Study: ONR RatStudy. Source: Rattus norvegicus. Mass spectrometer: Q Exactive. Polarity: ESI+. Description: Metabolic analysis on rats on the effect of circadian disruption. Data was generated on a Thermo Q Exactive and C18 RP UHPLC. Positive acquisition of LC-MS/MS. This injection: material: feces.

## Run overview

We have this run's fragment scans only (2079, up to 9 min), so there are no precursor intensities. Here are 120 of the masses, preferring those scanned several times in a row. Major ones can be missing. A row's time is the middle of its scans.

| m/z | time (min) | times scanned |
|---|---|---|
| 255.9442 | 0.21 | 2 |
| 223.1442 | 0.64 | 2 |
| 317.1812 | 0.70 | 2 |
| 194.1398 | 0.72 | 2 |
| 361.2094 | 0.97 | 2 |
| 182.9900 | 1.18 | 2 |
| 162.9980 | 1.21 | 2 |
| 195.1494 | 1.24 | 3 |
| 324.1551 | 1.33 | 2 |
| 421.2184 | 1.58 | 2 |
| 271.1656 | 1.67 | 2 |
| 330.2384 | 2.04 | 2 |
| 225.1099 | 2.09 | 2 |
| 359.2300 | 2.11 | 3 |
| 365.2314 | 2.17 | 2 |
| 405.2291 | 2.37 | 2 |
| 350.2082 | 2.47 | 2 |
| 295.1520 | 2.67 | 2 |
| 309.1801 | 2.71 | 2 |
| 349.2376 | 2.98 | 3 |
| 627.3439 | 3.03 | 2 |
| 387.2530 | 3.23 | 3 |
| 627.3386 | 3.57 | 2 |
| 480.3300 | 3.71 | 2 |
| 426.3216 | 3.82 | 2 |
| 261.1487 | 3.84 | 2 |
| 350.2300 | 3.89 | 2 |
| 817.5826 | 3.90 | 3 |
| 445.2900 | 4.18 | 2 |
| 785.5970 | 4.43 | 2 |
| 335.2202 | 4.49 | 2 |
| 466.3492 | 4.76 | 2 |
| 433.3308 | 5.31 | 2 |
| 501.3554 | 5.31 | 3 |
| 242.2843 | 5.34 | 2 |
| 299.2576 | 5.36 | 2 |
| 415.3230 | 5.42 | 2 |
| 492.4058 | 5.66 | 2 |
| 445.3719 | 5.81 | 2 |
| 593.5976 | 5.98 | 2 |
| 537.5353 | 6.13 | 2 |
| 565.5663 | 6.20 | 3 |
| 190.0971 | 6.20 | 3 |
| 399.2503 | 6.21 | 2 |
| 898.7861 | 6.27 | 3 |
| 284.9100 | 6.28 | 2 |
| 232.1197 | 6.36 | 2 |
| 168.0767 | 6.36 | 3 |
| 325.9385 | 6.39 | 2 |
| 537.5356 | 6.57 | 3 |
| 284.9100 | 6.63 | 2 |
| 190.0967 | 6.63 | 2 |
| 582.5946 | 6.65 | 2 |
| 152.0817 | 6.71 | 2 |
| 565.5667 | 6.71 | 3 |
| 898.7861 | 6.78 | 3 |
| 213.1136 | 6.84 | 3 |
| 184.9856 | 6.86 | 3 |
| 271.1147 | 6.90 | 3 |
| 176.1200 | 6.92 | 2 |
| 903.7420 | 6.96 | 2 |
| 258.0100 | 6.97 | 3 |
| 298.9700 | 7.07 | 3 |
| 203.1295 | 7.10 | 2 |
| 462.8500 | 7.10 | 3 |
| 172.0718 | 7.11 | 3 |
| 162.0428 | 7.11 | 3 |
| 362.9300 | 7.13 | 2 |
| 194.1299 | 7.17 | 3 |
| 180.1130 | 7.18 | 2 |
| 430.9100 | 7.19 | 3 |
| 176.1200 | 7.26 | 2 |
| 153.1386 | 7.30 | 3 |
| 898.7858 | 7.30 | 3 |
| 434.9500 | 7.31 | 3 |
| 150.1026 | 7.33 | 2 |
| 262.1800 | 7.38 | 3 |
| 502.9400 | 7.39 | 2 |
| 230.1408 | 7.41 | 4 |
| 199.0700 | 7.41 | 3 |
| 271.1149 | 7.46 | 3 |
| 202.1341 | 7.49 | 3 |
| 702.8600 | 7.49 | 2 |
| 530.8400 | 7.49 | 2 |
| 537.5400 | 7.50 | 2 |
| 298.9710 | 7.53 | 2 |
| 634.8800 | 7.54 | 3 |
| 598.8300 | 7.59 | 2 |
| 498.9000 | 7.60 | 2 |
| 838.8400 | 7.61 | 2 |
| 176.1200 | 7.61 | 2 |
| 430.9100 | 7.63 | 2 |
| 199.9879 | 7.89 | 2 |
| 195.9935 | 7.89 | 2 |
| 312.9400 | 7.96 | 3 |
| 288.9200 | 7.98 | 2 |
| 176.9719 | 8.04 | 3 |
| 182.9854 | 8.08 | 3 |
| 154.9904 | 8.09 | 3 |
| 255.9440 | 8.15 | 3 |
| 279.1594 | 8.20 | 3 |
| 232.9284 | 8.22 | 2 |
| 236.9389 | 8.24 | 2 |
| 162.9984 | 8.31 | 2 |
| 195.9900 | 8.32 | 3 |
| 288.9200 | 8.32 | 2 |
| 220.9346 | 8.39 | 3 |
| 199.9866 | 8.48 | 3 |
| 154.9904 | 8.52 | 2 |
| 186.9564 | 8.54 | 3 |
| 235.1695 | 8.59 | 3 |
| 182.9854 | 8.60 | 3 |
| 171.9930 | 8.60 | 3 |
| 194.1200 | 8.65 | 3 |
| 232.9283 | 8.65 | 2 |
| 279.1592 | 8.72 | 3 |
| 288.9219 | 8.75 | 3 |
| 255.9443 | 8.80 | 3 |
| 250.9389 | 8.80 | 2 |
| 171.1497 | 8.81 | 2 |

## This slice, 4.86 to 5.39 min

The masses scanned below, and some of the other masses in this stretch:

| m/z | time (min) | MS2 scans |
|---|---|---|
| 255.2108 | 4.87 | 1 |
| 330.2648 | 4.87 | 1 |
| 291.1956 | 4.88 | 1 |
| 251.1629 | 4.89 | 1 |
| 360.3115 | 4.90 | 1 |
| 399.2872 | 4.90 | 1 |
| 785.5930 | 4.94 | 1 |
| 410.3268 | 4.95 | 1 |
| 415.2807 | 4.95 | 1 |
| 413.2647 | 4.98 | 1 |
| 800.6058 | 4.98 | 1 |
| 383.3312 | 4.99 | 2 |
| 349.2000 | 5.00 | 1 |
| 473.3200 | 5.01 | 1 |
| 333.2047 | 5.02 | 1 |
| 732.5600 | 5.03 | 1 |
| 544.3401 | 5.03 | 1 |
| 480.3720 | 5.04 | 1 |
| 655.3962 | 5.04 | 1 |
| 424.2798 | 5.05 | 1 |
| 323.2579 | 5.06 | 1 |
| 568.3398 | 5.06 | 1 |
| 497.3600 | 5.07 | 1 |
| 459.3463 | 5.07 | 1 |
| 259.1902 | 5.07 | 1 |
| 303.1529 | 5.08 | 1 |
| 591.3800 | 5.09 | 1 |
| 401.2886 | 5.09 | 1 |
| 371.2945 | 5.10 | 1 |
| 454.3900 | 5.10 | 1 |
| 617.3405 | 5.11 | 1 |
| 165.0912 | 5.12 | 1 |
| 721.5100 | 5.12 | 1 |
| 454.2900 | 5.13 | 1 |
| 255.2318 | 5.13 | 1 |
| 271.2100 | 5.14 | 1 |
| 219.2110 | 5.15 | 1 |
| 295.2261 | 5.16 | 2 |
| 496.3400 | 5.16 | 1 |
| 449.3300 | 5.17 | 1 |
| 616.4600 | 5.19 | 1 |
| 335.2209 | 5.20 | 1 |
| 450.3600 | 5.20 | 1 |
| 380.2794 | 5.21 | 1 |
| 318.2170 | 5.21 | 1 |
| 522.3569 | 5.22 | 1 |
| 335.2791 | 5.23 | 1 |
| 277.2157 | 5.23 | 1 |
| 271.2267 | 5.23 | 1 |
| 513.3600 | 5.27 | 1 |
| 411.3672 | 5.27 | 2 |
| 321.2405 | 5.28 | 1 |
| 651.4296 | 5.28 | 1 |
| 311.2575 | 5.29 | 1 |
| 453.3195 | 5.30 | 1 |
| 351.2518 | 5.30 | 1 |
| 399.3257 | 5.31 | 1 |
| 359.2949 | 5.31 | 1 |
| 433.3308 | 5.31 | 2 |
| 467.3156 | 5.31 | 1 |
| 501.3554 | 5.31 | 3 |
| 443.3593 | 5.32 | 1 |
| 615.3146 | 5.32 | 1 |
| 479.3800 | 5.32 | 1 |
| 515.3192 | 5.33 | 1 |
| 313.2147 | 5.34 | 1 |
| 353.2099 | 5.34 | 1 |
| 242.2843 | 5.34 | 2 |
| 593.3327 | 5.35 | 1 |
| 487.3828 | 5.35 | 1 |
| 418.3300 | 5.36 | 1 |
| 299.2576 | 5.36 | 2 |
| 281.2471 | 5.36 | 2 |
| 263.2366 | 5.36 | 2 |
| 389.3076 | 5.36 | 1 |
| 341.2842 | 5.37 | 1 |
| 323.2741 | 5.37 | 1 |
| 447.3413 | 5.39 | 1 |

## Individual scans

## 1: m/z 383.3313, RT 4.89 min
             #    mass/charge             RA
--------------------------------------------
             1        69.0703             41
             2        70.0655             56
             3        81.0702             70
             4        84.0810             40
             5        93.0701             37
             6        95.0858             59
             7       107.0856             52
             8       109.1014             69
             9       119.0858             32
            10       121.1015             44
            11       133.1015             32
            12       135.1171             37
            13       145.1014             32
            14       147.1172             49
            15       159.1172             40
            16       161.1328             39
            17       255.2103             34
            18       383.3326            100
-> Low-mass fragments fit 109.1014 C8H13+, 107.0856 C8H11+, 95.0858 C7H11+, 81.0702 C6H9+, 70.0655 C4H8N+. Commonly read as 70.0655 (proline immonium), though other structures fit. No confident formula. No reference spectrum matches.

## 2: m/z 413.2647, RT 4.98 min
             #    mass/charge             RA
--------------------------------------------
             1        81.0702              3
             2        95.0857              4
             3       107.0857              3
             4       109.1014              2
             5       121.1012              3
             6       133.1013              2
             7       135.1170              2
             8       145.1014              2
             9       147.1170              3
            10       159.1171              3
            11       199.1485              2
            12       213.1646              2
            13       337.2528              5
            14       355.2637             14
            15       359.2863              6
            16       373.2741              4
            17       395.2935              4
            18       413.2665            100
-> Ion C24H38NaO4+, likely [M+Na]+ of C24H38O4; structure open. Class: Steroids and steroid derivatives.
Structure candidates for C24H38O4 [M+Na]+, most likely first: Apocholic acid, CC(CCC(=O)O)C1CCC2=C3CCC4CC(O)CCC4(C)C3CC(O)C21C 0.21 | 3a,7k-chenodeoxy-cholic-acid, CC(CCC(=O)O)C1CCC2C3C(=O)CC4CC(O)CCC4(C)C3CCC12C 0.19 | 6beta-Hydroxy-3-oxo-5beta-cholan-24-oic Acid, CC(CCC(=O)O)C1CCC2C3CC(O)C4CC(=O)CCC4(C)C3CCC12C 0.06 | 3beta-Hydroxy-11-oxo-5beta-cholan-24-oic Acid, CC(CCC(=O)O)C1CCC2C3CCC4CC(O)CCC4(C)C3C(=O)CC12C 0.06 | none of these 0.48

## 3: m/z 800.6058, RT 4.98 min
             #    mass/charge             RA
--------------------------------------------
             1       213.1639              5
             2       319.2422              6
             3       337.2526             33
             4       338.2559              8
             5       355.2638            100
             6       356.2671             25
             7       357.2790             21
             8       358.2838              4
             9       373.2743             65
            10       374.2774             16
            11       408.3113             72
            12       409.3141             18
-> Best ion formula, uncertain: C48H82NO8+. This ion alone may not settle the call.

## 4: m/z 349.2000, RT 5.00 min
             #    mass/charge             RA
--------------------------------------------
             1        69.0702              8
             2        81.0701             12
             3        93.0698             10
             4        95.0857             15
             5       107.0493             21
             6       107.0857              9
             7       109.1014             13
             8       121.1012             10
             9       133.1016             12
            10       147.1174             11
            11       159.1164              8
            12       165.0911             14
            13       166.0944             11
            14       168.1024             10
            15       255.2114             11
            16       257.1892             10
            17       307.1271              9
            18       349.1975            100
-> Low-mass fragments fit 147.1174 C11H15+, 133.1016 C10H13+, 109.1014 C8H13+, 95.0857 C7H11+, 81.0701 C6H9+. Formula candidates: C20H29O5+, score 0.79. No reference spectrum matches. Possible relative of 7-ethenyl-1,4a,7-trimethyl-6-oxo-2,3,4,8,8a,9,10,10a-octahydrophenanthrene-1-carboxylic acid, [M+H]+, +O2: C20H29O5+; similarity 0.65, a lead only.

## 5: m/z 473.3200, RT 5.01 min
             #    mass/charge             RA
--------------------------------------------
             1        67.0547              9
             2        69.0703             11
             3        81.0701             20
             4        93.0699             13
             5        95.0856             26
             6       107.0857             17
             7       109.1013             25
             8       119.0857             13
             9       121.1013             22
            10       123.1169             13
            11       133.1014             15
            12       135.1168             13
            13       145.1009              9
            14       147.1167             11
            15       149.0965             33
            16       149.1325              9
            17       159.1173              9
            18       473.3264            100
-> Low-mass fragments fit 121.1013 C9H13+, 109.1013 C8H13+, 107.0857 C8H11+, 95.0856 C7H11+, 81.0701 C6H9+. Formula candidates: C24H45N2O7+, score 0.24; C28H45N2O2S+, score 0.16. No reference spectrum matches.

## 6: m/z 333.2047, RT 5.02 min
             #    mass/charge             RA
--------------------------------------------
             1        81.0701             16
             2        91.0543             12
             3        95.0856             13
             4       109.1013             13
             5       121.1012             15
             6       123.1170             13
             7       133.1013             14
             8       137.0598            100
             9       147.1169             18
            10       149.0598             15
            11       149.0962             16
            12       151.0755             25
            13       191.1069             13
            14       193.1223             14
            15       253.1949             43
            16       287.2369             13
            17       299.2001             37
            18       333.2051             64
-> Best ion formula, uncertain: C20H29O4+.

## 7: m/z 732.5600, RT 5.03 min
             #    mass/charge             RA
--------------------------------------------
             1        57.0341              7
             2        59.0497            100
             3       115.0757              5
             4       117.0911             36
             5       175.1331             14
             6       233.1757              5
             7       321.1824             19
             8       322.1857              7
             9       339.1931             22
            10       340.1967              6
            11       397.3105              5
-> Low-mass fragments fit 59.0497 C3H7O+, 57.0341 C3H5O+. No confident formula. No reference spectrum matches.

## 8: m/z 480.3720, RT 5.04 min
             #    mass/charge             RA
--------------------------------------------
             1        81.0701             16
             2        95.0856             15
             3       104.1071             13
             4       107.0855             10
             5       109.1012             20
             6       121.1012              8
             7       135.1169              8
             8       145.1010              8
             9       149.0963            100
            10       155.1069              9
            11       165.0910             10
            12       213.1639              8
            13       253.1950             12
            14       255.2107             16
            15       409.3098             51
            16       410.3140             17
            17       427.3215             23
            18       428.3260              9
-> Low-mass fragments fit 109.1012 C8H13+, 107.0855 C8H11+, 104.1071 C5H14NO+, 95.0856 C7H11+, 81.0701 C6H9+. No confident formula. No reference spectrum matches.

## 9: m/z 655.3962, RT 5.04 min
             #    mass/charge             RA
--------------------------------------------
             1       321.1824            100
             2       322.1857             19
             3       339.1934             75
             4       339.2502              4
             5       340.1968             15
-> Best ion formula, uncertain: C40H56NaO6+.

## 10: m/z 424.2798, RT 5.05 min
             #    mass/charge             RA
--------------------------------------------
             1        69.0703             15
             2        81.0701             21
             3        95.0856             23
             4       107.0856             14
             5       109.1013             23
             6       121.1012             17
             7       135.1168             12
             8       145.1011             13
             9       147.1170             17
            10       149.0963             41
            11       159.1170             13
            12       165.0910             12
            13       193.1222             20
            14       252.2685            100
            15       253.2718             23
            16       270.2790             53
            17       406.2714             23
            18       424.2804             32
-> Neutral losses: H2O to 406.2714. Best ion formula, uncertain: C20H43NO6P+. This scan alone may not settle the call.

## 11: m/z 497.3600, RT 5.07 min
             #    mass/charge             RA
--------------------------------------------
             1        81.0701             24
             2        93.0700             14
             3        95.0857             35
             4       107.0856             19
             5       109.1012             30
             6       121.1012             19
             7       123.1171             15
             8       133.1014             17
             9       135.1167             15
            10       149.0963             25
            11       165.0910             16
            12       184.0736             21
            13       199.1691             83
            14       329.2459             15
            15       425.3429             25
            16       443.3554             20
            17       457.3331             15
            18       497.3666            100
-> Low-mass fragments fit 121.1012 C9H13+, 109.1012 C8H13+, 107.0856 C8H11+, 95.0857 C7H11+, 81.0701 C6H9+. Formula candidates: C32H49O4+, score 0.25; C30H50NaO4+, score 0.17. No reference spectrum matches. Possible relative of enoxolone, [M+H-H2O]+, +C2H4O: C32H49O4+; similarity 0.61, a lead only.

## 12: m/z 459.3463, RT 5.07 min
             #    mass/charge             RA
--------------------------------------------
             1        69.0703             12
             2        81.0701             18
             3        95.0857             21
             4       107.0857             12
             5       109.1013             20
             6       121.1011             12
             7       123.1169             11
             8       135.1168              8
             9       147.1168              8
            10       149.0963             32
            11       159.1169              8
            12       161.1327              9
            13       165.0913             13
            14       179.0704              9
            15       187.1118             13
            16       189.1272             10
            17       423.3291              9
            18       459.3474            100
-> Tentatively 5beta-cholestane-3alpha,7alpha,12alpha,26-tetrol, CC(CO)CCCC(C)C1CCC2C3C(O)CC4CC(O)CCC4(C)C3CC(O)C12C or a related isomer (C27H48O4, [M+Na]+). This ion alone may not settle the call.

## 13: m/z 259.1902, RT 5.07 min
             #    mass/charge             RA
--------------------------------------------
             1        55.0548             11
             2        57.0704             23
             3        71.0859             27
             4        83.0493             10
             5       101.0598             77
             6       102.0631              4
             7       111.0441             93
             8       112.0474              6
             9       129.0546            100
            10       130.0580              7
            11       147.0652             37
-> Likely Mono(2-ethylhexyl) adipate, CCCCC(CC)COC(=O)CCCCC(=O)O or a close isomer (C14H26O4, [M+H]+). Class: Fatty Acyls.
Structure candidates for C14H26O4 [M+H]+, most likely first: Mono(2-ethylhexyl) adipate, CCCCC(CC)COC(=O)CCCCC(=O)O 0.40 | Diisobutyl adipate, CC(C)COC(=O)CCCCC(=O)OCC(C)C 0.04 | none of these 0.56

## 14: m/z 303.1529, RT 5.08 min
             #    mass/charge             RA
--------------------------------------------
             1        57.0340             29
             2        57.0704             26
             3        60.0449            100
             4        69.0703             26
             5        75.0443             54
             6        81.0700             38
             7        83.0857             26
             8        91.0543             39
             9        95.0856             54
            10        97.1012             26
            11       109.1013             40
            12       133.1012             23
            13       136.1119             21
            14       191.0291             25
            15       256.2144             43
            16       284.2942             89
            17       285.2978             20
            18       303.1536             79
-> Elutes with scan 13, and together they fit one molecule, C14H26O4, as [M+H]+ there and [M+2Na-H]+ here. Without that clue: Low-mass fragments fit 109.1013 C8H13+, 95.0856 C7H11+, 91.0543 C7H7+, 75.0443 C3H7O2+, 60.0449 C2H6NO+. Commonly read as 91.0543 (benzyl or tropylium), though other structures fit. No confident formula. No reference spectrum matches.

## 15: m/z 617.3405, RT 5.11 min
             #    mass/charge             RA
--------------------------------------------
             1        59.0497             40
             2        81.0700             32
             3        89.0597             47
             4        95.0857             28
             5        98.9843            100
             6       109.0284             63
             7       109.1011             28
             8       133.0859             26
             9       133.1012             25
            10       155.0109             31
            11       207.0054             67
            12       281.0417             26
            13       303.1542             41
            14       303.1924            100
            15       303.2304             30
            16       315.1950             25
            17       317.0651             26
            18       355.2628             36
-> Low-mass fragments fit 109.1011 C8H13+, 95.0857 C7H11+, 89.0597 C4H9O2+, 81.0700 C6H9+, 59.0497 C3H7O+. Commonly read as 89.0597 (polyethylene glycol unit), though other structures fit. No confident formula. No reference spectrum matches.

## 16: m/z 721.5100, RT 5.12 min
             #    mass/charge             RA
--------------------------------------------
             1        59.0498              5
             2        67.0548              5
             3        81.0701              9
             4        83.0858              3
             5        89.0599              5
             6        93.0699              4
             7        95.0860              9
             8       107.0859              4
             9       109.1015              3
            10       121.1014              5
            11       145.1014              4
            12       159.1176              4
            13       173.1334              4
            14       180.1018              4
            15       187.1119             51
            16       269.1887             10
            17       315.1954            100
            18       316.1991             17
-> Low-mass fragments fit 121.1014 C9H13+, 95.0860 C7H11+, 81.0701 C6H9+, 67.0548 C5H7+. No confident formula. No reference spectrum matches.

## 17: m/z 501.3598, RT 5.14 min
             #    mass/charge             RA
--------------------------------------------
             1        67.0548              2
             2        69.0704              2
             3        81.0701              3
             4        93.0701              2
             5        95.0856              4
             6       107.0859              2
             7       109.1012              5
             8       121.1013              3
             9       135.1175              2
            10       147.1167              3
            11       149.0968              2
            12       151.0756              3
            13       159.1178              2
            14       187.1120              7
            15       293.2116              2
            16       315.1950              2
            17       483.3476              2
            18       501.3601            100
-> Neutral losses: H2O to 483.3476. Best ion formula, uncertain: C31H49O5+. This scan alone may not settle the call.

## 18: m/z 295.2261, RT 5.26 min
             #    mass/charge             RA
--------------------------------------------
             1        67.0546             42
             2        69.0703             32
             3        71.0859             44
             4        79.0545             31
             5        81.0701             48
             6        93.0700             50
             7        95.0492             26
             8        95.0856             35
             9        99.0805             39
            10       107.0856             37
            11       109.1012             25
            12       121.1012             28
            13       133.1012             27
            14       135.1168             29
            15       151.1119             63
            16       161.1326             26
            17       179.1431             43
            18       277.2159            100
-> Neutral losses: H2O to 277.2159. Fragment formulas: 277.2159 C18H29O2+, 151.1119 C10H15O+, 93.0700 C7H9+, 81.0701 C6H9+. Ion C18H31O3+, likely [M+H]+ of C18H30O3; structure open. Class: Fatty Acyls.

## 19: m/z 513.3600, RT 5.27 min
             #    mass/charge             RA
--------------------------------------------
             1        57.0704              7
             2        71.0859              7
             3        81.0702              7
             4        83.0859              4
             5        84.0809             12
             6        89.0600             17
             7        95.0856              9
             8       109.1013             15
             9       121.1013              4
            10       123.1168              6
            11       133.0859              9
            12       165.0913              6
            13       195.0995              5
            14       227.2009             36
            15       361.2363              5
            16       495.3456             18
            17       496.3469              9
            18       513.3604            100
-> Low-mass fragments fit 109.1013 C8H13+, 95.0856 C7H11+, 89.0600 C4H9O2+, 84.0809 C5H10N+, 57.0704 C4H9+. Commonly read as 89.0600 (polyethylene glycol unit), 84.0809 (lysine or pipecolate immonium), though other structures fit. No confident formula. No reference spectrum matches.

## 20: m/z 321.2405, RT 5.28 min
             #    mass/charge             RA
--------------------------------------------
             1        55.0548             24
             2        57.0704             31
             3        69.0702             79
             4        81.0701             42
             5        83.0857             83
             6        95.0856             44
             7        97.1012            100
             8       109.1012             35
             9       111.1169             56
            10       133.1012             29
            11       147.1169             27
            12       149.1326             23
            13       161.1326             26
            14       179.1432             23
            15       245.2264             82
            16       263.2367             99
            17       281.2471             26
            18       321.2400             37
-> Ion C18H34NaO3+, likely [M+Na]+ of C18H34O3; structure open. Class: Fatty Acyls. This ion alone may not settle the call.

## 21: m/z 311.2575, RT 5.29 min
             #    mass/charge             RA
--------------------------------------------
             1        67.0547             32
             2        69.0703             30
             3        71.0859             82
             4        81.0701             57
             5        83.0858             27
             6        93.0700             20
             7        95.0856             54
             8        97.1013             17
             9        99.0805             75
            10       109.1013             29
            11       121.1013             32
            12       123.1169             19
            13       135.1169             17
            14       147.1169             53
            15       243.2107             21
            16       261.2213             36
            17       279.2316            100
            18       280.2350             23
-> Neutral losses: CH4O to 279.2316. Assigned ions: 279.2316 C18H31O2+, 99.0805 C6H11O+, 71.0859 C5H11+. Tentatively the lipid FA 18:2;O methyl ester (C19H34O3, [M+H]+).

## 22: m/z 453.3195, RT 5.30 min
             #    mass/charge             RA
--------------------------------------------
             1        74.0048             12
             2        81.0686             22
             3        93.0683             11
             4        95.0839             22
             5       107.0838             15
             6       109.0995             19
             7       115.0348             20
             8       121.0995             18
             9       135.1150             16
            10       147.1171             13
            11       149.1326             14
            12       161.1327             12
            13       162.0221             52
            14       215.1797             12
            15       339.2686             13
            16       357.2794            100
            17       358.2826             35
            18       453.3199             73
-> Best ion formula, uncertain: C24H46NaO6+. This scan alone may not settle the call.

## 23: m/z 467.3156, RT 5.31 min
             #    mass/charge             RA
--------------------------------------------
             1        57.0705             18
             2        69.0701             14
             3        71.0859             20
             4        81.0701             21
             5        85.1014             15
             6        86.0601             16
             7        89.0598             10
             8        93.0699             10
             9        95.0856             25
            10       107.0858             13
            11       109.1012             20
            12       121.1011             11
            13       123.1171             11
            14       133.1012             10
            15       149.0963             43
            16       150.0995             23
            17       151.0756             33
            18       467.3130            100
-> Best ion formula, uncertain: C28H44NaO4+. This ion alone may not settle the call.

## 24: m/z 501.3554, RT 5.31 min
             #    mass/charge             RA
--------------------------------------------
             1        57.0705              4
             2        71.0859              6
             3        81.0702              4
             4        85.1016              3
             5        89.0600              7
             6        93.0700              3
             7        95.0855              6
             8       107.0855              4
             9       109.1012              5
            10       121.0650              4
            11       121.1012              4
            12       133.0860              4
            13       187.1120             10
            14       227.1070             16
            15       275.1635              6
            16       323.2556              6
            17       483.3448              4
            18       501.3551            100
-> Neutral losses: H2O to 483.3448. Fragments: 323.2556 C18H36NaO3+, 227.1070 C15H15O2+, 187.1120 C13H15O+, 109.1012 C8H13+, 95.0855 C7H11+, 71.0859 C5H11+. Ion C29H50NaO5+, likely [M+Na]+ of C29H50O5; structure open.

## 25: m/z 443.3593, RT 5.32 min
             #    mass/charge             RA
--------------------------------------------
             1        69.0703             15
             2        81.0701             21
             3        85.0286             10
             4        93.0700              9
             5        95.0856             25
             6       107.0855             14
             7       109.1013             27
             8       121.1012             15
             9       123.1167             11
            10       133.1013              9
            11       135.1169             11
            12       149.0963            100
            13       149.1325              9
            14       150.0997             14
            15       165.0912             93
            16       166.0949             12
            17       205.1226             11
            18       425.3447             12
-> Low-mass fragments fit 121.1012 C9H13+, 109.1013 C8H13+, 95.0856 C7H11+, 81.0701 C6H9+, 69.0703 C5H9+. Formula candidates: C23H47N4O4+, score 0.21. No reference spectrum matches.

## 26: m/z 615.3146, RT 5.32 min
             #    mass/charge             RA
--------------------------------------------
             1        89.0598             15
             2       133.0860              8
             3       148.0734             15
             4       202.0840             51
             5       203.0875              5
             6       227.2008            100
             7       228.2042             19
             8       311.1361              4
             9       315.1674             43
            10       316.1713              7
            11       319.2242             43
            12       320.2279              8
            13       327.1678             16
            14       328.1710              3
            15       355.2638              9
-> Assigned product ions: 355.2638 C24H35O2+, 227.2008 C14H27O2+, 202.0840 C10H13NNaO2+, 148.0734 C7H11NNaO+. Ion C33H44N4NaO6+, likely [M+Na]+ of C33H44N4O6; structure open.

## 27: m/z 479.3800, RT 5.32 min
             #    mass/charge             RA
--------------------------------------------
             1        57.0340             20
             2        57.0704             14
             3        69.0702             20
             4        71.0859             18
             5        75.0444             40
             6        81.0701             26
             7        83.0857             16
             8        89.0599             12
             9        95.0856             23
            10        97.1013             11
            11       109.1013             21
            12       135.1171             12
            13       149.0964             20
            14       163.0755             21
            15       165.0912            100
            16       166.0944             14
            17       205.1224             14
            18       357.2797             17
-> Low-mass fragments fit 109.1013 C8H13+, 95.0856 C7H11+, 81.0701 C6H9+, 75.0444 C3H7O2+, 69.0702 C5H9+. No confident formula. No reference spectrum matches.

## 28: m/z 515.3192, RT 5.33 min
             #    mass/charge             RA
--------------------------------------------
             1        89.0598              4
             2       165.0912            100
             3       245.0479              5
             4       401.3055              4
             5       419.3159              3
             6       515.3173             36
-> Formula candidates: C27H47O9+, score 0.13. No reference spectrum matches.

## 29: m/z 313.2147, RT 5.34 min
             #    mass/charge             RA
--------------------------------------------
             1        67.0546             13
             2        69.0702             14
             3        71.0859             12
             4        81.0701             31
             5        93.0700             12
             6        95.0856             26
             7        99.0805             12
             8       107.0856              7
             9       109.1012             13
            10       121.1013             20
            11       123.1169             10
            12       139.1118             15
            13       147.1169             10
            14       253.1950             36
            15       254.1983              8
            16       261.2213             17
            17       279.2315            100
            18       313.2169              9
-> Neutral losses: C2H4O2 to 253.1950. Best ion formula, uncertain: C21H29O2+. This scan alone may not settle the call.

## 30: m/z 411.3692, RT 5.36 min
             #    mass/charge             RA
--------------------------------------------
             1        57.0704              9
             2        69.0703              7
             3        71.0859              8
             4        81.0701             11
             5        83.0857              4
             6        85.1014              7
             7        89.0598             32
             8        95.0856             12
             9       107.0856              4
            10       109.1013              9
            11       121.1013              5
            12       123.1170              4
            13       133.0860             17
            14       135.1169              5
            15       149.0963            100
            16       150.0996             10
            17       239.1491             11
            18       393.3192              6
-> Low-mass fragments fit 109.1013 C8H13+, 95.0856 C7H11+, 89.0598 C4H9O2+, 81.0701 C6H9+, 57.0704 C4H9+. Commonly read as 89.0598 (polyethylene glycol unit), though other structures fit. No confident formula. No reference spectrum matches.

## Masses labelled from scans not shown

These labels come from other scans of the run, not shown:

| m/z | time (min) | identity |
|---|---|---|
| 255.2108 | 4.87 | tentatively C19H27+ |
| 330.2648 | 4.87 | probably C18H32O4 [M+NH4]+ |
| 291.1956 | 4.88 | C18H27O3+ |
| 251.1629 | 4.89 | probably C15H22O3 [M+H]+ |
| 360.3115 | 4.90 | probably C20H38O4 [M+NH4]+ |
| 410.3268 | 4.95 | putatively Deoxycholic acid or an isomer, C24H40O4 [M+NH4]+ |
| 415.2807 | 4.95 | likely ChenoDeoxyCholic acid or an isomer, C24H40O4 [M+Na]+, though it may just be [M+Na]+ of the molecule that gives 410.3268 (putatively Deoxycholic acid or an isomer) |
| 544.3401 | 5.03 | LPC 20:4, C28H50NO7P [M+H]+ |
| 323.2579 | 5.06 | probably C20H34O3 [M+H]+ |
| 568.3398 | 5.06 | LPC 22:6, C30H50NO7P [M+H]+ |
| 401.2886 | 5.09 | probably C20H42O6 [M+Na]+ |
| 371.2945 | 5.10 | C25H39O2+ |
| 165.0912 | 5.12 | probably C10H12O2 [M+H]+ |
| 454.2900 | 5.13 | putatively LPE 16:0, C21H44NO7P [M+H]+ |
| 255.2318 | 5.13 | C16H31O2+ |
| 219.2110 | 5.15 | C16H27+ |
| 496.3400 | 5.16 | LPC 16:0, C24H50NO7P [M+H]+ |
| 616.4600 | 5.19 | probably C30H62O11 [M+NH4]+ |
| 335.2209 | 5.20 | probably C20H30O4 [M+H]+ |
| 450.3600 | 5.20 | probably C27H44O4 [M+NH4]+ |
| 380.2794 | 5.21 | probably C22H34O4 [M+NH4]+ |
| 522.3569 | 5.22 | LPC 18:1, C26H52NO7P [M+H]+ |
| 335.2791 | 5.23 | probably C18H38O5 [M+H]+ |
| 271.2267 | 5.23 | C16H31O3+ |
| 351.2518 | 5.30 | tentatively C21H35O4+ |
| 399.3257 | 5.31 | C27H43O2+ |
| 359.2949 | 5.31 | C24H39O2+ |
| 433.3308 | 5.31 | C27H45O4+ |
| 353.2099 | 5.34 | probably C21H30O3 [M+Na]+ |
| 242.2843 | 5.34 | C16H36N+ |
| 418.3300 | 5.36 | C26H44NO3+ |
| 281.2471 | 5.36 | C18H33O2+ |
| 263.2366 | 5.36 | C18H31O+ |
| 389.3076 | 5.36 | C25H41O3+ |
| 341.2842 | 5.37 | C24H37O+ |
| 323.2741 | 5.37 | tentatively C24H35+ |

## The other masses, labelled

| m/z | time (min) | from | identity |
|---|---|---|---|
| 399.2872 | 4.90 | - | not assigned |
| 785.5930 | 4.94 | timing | probably [2M+H]+ of the molecule that gives 410.3268 (putatively Deoxycholic acid or an isomer) |
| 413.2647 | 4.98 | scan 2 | probably C24H38O4 [M+Na]+ |
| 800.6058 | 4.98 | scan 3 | tentatively C48H82NO8+ |
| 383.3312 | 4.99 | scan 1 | not assigned |
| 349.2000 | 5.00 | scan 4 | not assigned |
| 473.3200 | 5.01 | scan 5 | not assigned |
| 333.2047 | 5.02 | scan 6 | tentatively C20H29O4+ |
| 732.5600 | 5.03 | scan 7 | not assigned |
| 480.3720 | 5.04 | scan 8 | not assigned |
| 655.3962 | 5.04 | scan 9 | tentatively C40H56NaO6+ |
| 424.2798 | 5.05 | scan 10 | tentatively C20H43NO6P+ |
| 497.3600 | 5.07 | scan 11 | not assigned |
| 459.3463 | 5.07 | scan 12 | tentatively 5beta-cholestane-3alpha,7alpha,12alpha,26-tetrol or an isomer, C27H48O4 [M+Na]+ |
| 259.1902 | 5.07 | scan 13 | likely Mono(2-ethylhexyl) adipate or an isomer, C14H26O4 [M+H]+, usually a lab contaminant |
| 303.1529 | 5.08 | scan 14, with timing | probably [M+2Na-H]+ of the molecule that gives 259.1902 (likely Mono(2-ethylhexyl) adipate or an isomer), usually a lab contaminant |
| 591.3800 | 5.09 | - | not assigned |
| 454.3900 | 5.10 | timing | probably [M+NH4]+ of the molecule that gives 459.3463 (C27H48O4) |
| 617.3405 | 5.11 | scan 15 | not assigned |
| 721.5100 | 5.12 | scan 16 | not assigned |
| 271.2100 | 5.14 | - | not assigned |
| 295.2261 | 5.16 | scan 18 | probably C18H30O3 [M+H]+ |
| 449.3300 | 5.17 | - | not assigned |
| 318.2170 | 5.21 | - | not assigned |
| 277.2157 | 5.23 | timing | probably [M+H-H2O]+ of the molecule that gives 295.2261 (C18H30O3) |
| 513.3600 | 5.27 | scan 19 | not assigned |
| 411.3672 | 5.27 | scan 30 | not assigned |
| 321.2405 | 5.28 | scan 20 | probably C18H34O3 [M+Na]+ |
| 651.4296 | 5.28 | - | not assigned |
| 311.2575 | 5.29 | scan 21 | tentatively FA 18:2;O methyl ester, C19H34O3 [M+H]+ |
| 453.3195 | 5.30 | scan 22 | tentatively C24H46NaO6+ |
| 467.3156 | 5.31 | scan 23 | tentatively C28H44NaO4+ |
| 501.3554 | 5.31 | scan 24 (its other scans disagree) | probably C29H50O5 [M+Na]+ |
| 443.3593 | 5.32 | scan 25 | not assigned |
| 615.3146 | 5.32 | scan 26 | probably C33H44N4O6 [M+Na]+ |
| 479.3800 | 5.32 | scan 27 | not assigned |
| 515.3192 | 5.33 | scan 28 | not assigned |
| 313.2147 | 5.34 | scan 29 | tentatively C21H29O2+ |
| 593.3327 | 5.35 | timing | probably [M+H]+ of the molecule that gives 615.3146 (C33H44N4O6) |
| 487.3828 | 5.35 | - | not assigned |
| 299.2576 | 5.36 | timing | probably [M+H]+ of the molecule that gives 321.2405 (C18H34O3) |
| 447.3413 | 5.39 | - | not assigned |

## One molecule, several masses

- At 4.95 min, 2 masses probably come from one molecule, putatively Deoxycholic acid or an isomer (C24H40O4): 410.3268 [M+NH4]+ and 785.5930 [2M+H]+.
- At 5.07 min, 2 masses probably come from one molecule, tentatively 5beta-cholestane-3alpha,7alpha,12alpha,26-tetrol or an isomer (C27H48O4): 459.3463 [M+Na]+ and 454.3900 [M+NH4]+.
- At 5.07 min, 2 masses probably come from one molecule, likely Mono(2-ethylhexyl) adipate or an isomer (C14H26O4), usually a lab contaminant: 259.1902 [M+H]+ and 303.1529 [M+2Na-H]+.
- At 5.16 min, 2 masses probably come from one molecule, C18H30O3: 295.2261 [M+H]+ and 277.2157 [M+H-H2O]+.
- At 5.28 min, 2 masses probably come from one molecule, C18H34O3: 321.2405 [M+Na]+ and 299.2576 [M+H]+.
- At 5.32 min, 2 masses probably come from one molecule, C33H44N4O6: 615.3146 [M+Na]+ and 593.3327 [M+H]+.